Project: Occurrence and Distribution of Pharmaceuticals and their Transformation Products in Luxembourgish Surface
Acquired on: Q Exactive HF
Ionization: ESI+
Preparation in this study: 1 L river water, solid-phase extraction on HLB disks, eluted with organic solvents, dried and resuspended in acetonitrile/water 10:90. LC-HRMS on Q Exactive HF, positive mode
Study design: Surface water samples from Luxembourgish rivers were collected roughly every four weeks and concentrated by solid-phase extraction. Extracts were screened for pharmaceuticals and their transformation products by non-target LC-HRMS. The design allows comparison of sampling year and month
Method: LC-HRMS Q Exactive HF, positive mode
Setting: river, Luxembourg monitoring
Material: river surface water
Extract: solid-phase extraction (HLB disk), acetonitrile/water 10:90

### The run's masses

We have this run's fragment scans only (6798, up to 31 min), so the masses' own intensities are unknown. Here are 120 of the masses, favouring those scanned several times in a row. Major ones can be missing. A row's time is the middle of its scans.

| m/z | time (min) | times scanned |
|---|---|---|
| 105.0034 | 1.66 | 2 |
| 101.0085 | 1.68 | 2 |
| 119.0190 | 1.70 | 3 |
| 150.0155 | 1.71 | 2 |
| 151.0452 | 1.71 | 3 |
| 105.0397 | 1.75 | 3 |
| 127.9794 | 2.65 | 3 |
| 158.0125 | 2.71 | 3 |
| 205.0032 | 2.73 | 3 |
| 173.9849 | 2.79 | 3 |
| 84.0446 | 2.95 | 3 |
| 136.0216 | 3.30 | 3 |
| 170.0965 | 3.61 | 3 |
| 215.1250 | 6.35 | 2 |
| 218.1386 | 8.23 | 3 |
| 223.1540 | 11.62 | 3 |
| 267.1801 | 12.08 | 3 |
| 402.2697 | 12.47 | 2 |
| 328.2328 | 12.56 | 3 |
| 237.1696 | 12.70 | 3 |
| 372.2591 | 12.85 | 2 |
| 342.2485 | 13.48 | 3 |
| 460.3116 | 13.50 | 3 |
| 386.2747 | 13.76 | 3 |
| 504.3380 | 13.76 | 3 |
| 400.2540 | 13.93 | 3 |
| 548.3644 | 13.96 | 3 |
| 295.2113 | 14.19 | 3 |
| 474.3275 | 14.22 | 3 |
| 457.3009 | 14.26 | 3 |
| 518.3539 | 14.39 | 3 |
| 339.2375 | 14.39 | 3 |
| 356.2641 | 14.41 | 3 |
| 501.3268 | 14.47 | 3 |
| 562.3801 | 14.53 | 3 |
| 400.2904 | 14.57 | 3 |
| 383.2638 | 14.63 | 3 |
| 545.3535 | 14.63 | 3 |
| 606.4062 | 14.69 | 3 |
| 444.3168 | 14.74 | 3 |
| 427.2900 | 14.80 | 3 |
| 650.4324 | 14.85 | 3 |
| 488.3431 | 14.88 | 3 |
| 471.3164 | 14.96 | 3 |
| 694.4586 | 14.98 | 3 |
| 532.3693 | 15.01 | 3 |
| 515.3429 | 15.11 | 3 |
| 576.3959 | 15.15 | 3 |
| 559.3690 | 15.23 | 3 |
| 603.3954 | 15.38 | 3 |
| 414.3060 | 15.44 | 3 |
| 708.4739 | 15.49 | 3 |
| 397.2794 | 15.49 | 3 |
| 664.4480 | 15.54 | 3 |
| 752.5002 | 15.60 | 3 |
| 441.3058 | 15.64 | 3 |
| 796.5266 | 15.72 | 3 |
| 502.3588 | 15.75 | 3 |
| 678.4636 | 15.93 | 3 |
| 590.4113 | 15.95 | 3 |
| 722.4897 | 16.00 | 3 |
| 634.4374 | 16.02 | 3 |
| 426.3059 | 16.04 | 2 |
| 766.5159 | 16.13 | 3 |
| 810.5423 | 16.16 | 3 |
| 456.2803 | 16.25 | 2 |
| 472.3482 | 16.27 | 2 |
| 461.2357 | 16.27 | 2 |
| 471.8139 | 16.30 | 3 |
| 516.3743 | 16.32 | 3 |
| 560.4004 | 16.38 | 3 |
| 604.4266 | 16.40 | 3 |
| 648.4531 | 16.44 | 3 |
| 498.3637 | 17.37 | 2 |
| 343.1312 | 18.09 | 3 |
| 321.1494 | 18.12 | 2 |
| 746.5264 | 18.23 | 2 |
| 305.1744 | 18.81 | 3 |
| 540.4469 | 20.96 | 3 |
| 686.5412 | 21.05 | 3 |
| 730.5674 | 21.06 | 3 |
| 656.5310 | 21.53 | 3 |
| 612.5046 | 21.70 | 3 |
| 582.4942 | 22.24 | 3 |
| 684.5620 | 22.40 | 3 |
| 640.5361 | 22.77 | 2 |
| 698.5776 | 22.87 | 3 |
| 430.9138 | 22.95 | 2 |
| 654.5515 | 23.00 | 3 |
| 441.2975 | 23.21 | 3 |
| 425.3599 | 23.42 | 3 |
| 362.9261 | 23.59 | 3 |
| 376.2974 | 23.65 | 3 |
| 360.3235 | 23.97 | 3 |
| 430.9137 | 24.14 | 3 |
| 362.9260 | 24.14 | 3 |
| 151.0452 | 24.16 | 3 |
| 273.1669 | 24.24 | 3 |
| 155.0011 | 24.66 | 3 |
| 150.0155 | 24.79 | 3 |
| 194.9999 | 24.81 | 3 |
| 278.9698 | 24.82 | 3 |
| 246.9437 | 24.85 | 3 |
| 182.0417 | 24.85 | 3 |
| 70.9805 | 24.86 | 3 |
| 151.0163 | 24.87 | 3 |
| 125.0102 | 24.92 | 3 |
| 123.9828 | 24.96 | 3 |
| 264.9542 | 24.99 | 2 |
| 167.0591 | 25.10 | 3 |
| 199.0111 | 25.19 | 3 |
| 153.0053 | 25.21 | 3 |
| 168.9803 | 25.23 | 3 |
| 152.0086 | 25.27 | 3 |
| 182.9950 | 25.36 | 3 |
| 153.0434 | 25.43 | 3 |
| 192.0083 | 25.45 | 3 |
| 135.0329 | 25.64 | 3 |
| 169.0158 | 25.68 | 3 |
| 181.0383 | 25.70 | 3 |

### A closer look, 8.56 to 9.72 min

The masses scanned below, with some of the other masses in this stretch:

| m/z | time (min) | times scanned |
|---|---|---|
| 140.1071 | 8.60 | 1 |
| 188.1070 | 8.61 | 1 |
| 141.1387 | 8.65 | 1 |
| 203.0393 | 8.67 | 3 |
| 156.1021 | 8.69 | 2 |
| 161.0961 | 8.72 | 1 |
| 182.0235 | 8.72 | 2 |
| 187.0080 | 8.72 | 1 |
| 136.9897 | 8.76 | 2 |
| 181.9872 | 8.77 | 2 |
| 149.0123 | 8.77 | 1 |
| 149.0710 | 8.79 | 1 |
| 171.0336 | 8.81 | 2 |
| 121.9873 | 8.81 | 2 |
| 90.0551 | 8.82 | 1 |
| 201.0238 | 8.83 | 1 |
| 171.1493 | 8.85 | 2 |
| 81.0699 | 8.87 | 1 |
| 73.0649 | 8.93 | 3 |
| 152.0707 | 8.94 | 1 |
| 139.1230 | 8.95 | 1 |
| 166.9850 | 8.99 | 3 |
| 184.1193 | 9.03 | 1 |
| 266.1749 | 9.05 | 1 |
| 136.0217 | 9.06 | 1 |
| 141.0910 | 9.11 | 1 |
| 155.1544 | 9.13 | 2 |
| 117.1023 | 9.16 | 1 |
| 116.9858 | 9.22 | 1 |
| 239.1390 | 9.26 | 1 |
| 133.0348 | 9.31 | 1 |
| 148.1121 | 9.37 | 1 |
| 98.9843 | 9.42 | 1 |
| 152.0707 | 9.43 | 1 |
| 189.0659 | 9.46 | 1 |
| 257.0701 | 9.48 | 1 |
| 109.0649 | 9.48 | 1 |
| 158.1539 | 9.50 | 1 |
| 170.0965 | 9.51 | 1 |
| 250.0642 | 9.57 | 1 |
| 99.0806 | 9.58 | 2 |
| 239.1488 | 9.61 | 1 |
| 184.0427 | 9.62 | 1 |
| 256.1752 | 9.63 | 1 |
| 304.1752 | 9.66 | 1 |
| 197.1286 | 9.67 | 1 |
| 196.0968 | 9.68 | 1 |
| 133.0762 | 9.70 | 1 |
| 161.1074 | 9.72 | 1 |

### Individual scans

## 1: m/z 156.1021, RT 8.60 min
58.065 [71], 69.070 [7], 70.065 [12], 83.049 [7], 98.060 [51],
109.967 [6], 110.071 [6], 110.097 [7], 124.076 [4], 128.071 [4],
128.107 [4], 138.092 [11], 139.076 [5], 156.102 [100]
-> Ion formula C8H14NO2+; adduct and structure open. (p = 0.99).
Fragment ions: 58.065 C3H8N+ loss of C5H6O2 | 69.070 C5H9+ loss of C3H5NO2 | 70.065 C4H8N+ loss of C4H6O2 | 83.049 C5H7O+ loss of C3H7NO | 98.060 C5H8NO+ loss of C3H6O | 110.097 C7H12N+ loss of CH2O2 | 124.076 C7H10NO+ loss of CH4O | 128.071 C6H10NO2+ loss of C2H4 | 128.107 C7H14NO+ loss of CO | 138.092 C8H12NO+ loss of H2O | 139.076 C8H11O2+ loss of NH3 | 156.102 C8H14NO2+ precursor

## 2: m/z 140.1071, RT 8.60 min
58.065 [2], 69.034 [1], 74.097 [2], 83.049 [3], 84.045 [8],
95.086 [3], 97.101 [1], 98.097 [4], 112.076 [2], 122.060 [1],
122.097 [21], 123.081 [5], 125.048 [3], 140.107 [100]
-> Ion C8H14NO+, likely [M+H]+ of C8H13NO; structure open. (p = 0.94).
Fragment ions: 58.065 C3H8N+ loss of C5H6O | 74.097 C4H12N+ loss of C4H2O | 83.049 C5H7O+ loss of C3H7N | 84.045 C4H6NO+ loss of C4H8 | 95.086 C7H11+ loss of CH3NO | 98.097 C6H12N+ loss of C2H2O | 112.076 C6H10NO+ loss of C2H4 | 122.097 C8H12N+ loss of H2O | 123.081 C8H11O+ loss of NH3 | 140.107 C8H14NO+ precursor
Candidates for C8H13NO [M+H]+, with the chance of each: 5-imino-3,3-dimethylcyclohexan-1-one, CC1(C)CC(=N)CC(=O)C1 (0.21) | CC1=CC(=O)CC(C)(C)N1 (in silico) (0.03) | other (0.76)

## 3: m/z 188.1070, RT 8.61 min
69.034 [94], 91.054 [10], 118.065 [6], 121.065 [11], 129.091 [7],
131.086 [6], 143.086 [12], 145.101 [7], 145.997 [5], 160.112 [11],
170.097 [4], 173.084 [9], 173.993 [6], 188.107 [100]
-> Ion formula C12H14NO+; adduct and structure open. (p = 1.00).
Fragment ions: 69.034 C4H5O+ | 91.054 C7H7+ loss of C5H7NO | 118.065 C8H8N+ loss of C4H6O | 121.065 C8H9O+ loss of C4H5N | 131.086 C10H11+ loss of C2H3NO | 143.086 C11H11+ loss of CH3NO | 145.101 C11H13+ loss of HNCO | 160.112 C11H14N+ loss of CO | 170.097 C12H12N+ loss of H2O | 188.107 C12H14NO+ precursor

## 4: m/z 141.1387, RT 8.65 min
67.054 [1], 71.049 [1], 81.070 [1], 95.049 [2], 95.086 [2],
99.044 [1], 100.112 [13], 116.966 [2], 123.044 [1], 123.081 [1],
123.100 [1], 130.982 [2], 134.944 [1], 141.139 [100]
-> Ion formula C8H17N2+; adduct and structure open. (p = 0.98).
Fragment ions: 67.054 C5H7+ loss of C3H10N2 | 81.070 C6H9+ loss of C2H8N2 | 95.086 C7H11+ loss of CH6N2 | 100.112 C6H14N+ loss of C2H3N | 141.139 C8H17N2+ precursor

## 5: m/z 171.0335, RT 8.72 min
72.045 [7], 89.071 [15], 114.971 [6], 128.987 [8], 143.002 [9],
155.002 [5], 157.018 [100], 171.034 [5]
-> Reads as calcium adduct ion (CaC7H10NNa+). (p = 0.72)

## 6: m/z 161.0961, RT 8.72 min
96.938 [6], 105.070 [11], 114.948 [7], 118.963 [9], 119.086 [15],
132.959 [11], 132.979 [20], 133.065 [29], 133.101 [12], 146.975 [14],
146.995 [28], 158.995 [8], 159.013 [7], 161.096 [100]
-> Ion formula probably C11H13O+.

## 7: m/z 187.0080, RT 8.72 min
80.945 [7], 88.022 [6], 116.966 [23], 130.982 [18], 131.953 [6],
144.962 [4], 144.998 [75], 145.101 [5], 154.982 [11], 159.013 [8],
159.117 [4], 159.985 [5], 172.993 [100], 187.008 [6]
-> Mass differences fit CH4O to 154.982, C2H2O to 144.998. Formula: undetermined. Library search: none.

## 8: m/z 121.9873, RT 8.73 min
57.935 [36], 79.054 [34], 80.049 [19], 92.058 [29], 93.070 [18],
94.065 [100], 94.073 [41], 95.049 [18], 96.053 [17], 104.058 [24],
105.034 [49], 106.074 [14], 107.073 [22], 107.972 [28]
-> Formula: undetermined. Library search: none.

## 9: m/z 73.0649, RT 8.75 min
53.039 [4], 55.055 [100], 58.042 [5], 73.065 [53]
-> Ion C4H9O+, likely [M+H]+ of C4H8O; structure open. (p = 0.95). Likely class: Organooxygen compounds.
Fragment ions: 55.055 C4H7+ loss of H2O | 73.065 C4H9O+ precursor
Candidates for C4H8O [M+H]+, with the chance of each: Butanone, CCC(C)=O (0.47) | 2-methylpropanal, CC(C)C=O (0.11) | other (0.42)

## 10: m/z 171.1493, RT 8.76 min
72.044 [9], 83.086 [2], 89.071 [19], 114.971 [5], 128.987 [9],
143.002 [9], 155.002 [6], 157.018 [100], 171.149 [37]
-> Ion formula probably C9H19N2O+. Some main peaks are unassigned, so the spectrum may be mixed.

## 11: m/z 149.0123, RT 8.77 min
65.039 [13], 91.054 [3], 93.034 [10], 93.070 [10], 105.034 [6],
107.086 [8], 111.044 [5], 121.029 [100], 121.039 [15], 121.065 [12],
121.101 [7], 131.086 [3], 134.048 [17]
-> Formula: undetermined. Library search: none.

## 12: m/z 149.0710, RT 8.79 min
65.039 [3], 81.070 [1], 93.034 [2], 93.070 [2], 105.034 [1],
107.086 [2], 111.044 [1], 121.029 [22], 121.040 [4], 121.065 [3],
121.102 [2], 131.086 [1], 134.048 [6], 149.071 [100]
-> Ion formula C8H9N2O+; adduct and structure open.

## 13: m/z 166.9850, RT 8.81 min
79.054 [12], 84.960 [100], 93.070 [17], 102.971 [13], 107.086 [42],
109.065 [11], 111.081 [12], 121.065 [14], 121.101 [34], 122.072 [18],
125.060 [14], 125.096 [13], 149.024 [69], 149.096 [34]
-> Formula: undetermined. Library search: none.

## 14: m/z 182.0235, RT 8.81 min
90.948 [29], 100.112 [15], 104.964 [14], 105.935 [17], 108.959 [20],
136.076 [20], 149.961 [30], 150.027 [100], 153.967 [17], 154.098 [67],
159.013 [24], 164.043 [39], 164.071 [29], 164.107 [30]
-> Reads as iron adduct ion (FeC4H14O4+). (p = 0.83)

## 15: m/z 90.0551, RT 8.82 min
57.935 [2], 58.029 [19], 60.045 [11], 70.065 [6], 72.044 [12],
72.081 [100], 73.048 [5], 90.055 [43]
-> Ion C3H8NO2+, likely [M+H]+ of C3H7NO2; structure open.

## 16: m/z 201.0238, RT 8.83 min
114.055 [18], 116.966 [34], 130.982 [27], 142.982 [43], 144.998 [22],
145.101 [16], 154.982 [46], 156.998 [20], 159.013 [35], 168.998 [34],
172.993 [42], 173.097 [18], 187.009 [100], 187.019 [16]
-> Mass differences fit C2H4 to 172.993, CH4O to 168.998, C2H2O to 159.013, C2H6O to 154.982. Formula: undetermined. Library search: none.

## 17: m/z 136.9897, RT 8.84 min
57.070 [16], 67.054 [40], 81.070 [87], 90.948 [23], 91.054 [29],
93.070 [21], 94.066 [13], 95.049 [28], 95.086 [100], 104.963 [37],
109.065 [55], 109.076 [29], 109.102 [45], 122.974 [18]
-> Mass differences fit CH4O to 104.963, C2H6O to 90.948. Formula: undetermined. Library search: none.

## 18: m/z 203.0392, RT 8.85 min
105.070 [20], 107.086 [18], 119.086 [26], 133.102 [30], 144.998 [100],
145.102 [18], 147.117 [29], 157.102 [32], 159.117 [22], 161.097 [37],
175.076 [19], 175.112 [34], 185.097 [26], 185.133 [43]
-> Fragments with one fitting formula: 107.086 C8H11+, 105.070 C8H9+. Formula: undetermined. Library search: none.

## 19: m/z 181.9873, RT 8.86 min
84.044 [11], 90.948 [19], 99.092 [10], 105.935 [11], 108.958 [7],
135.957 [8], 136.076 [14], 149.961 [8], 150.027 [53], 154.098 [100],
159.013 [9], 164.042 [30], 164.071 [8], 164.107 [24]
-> Likely inorganic or metal-containing ion. This scan alone may not settle the call. (p = 0.78)

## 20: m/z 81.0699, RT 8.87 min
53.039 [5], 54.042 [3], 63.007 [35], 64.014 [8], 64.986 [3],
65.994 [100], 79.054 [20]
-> Ion formula C6H9+; adduct and structure open. This scan alone may not settle the call.

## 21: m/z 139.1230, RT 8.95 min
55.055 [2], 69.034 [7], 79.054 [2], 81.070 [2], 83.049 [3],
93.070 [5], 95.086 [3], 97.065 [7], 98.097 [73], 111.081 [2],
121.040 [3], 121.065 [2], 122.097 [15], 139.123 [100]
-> Ion formula C8H15N2+; adduct and structure open. (p = 1.00).
Fragment ions: 93.070 C7H9+ loss of CH6N2 | 98.097 C6H12N+ loss of C2H3N | 122.097 C8H12N+ loss of NH3 | 139.123 C8H15N2+ precursor

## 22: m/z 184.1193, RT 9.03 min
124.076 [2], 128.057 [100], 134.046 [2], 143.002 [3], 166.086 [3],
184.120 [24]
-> Ion C7H14N5O+, likely [M+H]+ of C7H13N5O; structure open. (p = 0.99). Likely class: Triazines.
Candidates for C7H13N5O [M+H]+, with the chance of each: Terbutylazine-desethyl-2-hydroxy, CC(C)(C)Nc1nc(N)nc(O)n1 (0.30) | other (0.70)

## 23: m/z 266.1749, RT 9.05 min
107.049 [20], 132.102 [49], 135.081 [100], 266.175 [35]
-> Ion formula C15H24NO3+; adduct and structure open. (p = 1.00).
Fragment ions: 107.049 C7H7O+ | 132.102 C6H14NO2+ | 135.081 C9H11O+ | 266.175 C15H24NO3+ precursor

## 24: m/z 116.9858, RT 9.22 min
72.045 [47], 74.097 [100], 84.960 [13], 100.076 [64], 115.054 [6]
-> Reads as calcium adduct ion (CaC2H5O3+). This scan alone may not settle the call. (p = 0.71)

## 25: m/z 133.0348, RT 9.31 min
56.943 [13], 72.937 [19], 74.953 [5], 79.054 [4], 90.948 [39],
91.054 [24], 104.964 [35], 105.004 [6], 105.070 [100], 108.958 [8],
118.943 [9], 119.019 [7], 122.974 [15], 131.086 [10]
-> Formula: undetermined. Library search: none.

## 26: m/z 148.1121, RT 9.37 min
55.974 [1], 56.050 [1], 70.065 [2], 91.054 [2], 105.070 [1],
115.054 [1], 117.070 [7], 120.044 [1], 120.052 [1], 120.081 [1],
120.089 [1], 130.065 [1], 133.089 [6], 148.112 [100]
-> Ion formula C10H14N+; adduct and structure open. (p = 1.00).
Fragment ions: 56.050 C3H6N+ loss of C7H8 | 70.065 C4H8N+ loss of C6H6 | 91.054 C7H7+ loss of C3H7N | 105.070 C8H9+ loss of C2H5N | 117.070 C9H9+ loss of CH5N | 120.081 C8H10N+ loss of C2H4 | 148.112 C10H14N+ precursor

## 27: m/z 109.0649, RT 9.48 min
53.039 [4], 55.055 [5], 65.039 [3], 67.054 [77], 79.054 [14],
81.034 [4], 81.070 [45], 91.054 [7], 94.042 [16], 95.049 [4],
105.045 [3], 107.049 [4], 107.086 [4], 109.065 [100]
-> Ion C7H9O+, likely [M+H]+ of C7H8O; structure open. (p = 0.99).
Fragment ions: 53.039 C4H5+ loss of C3H4O | 55.055 C4H7+ loss of C3H2O | 65.039 C5H5+ loss of C2H4O | 67.054 C5H7+ loss of C2H2O | 79.054 C6H7+ loss of CH2O | 81.034 C5H5O+ loss of C2H4 | 81.070 C6H9+ loss of CO | 91.054 C7H7+ loss of H2O | 94.042 C6H6O+• | 95.049 C6H7O+ loss of CH2 | 109.065 C7H9O+ precursor

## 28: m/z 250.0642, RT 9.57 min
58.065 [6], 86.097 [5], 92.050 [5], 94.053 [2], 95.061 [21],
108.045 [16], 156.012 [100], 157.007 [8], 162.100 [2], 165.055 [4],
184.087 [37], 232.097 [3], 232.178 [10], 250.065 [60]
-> Sulfapyridine, C11H11N3O2S, [M+H]+, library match (level 2). SMILES Nc1ccc(S(=O)(=O)Nc2ccccn2)cc1. Belongs to Benzenoids > Benzene and substituted derivatives.
Fragment ions: 92.050 C6H6N+ | 95.061 C5H7N2+ | 108.045 C6H6NO+ | 156.012 C6H6NO2S+ loss of C5H6N2 | 157.007 C5H5N2O2S+ loss of C6H7N | 184.087 C11H10N3+ loss of H2O2S | 250.065 C11H12N3O2S+ precursor

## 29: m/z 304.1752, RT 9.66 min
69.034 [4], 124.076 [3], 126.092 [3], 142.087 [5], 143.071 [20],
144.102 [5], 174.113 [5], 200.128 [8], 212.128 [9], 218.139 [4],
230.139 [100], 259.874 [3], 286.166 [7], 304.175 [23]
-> Ion C14H26NO6+, likely [M+H]+ of C14H25NO6; structure open. (p = 0.98). Likely class: Carboxylic acids and derivatives.
Fragment ions: 142.087 C7H12NO2+ | 143.071 C7H11O3+ | 144.102 C7H14NO2+ | 174.113 C8H16NO3+ | 200.128 C10H18NO3+ | 212.128 C11H18NO3+ loss of C3H8O3 | 230.139 C11H20NO4+ loss of C3H6O2 | 286.166 C14H24NO5+ loss of H2O | 304.175 C14H26NO6+ precursor

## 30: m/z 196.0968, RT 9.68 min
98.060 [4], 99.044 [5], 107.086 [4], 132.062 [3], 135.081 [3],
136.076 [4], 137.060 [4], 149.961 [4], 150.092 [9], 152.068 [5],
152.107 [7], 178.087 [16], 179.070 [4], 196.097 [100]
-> Ion formula C10H14NO3+; adduct and structure open. (p = 0.99).
Fragment ions: 98.060 C5H8NO+ loss of C5H6O2 | 99.044 C5H7O2+ loss of C5H7NO | 107.086 C8H11+ loss of C2H3NO3 | 135.081 C9H11O+ loss of CH3NO2 | 136.076 C8H10NO+ loss of C2H4O2 | 137.060 C8H9O2+ loss of C2H5NO | 150.092 C9H12NO+ loss of CH2O2 | 152.107 C9H14NO+ loss of CO2 | 178.087 C10H12NO2+ loss of H2O | 179.070 C10H11O3+ loss of NH3 | 196.097 C10H14NO3+ precursor

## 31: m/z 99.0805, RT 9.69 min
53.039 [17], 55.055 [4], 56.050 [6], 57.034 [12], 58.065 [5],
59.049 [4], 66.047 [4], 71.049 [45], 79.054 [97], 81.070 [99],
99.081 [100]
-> Ion C6H11O+, likely [M+H]+ of C6H10O; structure open. (p = 0.99).
Fragment ions: 53.039 C4H5+ loss of C2H6O | 55.055 C4H7+ loss of C2H4O | 57.034 C3H5O+ loss of C3H6 | 71.049 C4H7O+ loss of C2H4 | 81.070 C6H9+ loss of H2O | 99.081 C6H11O+ precursor
Candidates for C6H10O [M+H]+, with the chance of each: Methylpentynol, C#CC(C)(O)CC (0.17) | Cyclohexanone, O=C1CCCCC1 (0.06) | 1-cyclobutylethanone, CC(=O)C1CCC1 (0.05) | other (0.72)

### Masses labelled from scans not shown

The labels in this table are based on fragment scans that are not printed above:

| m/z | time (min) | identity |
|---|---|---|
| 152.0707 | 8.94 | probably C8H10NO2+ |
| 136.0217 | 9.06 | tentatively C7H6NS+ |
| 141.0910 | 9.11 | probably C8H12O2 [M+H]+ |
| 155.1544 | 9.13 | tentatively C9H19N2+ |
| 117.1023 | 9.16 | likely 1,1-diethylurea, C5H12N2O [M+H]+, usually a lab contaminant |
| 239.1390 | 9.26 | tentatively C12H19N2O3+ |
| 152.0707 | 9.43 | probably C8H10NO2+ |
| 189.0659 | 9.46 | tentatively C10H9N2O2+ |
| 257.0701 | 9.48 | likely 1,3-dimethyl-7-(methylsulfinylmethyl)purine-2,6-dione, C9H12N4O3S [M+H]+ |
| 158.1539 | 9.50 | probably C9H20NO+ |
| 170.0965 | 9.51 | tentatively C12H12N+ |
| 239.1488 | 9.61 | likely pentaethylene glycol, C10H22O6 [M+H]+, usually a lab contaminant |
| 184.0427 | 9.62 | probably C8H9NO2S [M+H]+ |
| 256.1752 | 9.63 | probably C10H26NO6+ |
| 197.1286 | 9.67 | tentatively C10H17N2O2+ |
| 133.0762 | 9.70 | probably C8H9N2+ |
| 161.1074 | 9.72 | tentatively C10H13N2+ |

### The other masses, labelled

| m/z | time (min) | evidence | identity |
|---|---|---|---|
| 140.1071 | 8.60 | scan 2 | probably C8H13NO [M+H]+ |
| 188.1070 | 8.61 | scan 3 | C12H14NO+ |
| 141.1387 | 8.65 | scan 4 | C8H17N2+ |
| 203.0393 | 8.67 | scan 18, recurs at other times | unlabelled (perhaps background, or a peak's tail) |
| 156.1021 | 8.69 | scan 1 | C8H14NO2+ |
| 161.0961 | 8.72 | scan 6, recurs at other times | tentatively C11H13O+ (perhaps background, or a peak's tail) |
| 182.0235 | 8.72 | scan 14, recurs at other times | probably an iron adduct ion (perhaps background, or a peak's tail) |
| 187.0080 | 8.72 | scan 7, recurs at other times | unlabelled (perhaps background, or a peak's tail) |
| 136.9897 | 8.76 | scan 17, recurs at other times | unlabelled (perhaps background, or a peak's tail) |
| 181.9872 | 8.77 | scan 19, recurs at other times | probably an inorganic or metal-containing ion (perhaps background, or a peak's tail) |
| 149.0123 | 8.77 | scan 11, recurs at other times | unlabelled (perhaps background, or a peak's tail) |
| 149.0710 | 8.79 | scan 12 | probably C8H9N2O+ |
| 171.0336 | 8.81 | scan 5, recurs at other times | probably a calcium adduct ion (perhaps background, or a peak's tail) |
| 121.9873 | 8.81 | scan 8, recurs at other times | unlabelled (perhaps background, or a peak's tail) |
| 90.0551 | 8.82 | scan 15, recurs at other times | probably C3H7NO2 [M+H]+ (perhaps background, or a peak's tail) |
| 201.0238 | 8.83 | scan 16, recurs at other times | unlabelled (perhaps background, or a peak's tail) |
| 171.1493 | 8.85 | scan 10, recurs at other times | tentatively C9H19N2O+ (the spectrum may be mixed) (perhaps background, or a peak's tail) |
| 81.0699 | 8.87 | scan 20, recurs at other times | probably C6H9+ (perhaps background, or a peak's tail) |
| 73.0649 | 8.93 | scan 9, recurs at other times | probably C4H8O [M+H]+ (perhaps background, or a peak's tail) |
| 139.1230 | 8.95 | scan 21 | C8H15N2+ |
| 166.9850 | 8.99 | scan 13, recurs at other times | unlabelled (perhaps background, or a peak's tail) |
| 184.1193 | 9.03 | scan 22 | probably C7H13N5O [M+H]+ |
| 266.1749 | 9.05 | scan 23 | C15H24NO3+ |
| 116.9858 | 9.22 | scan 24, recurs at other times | probably a calcium adduct ion (perhaps background, or a peak's tail) |
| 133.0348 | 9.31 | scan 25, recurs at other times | unlabelled (perhaps background, or a peak's tail) |
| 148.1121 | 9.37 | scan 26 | C10H14N+ |
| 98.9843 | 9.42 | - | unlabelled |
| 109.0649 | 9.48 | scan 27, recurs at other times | probably C7H8O [M+H]+ (perhaps background, or a peak's tail) |
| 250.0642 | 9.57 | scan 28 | putatively Sulfapyridine, C11H11N3O2S [M+H]+, often an added standard |
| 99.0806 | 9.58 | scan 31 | probably C6H10O [M+H]+ |
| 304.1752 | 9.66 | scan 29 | probably C14H25NO6 [M+H]+ |
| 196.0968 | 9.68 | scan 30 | C10H14NO3+ |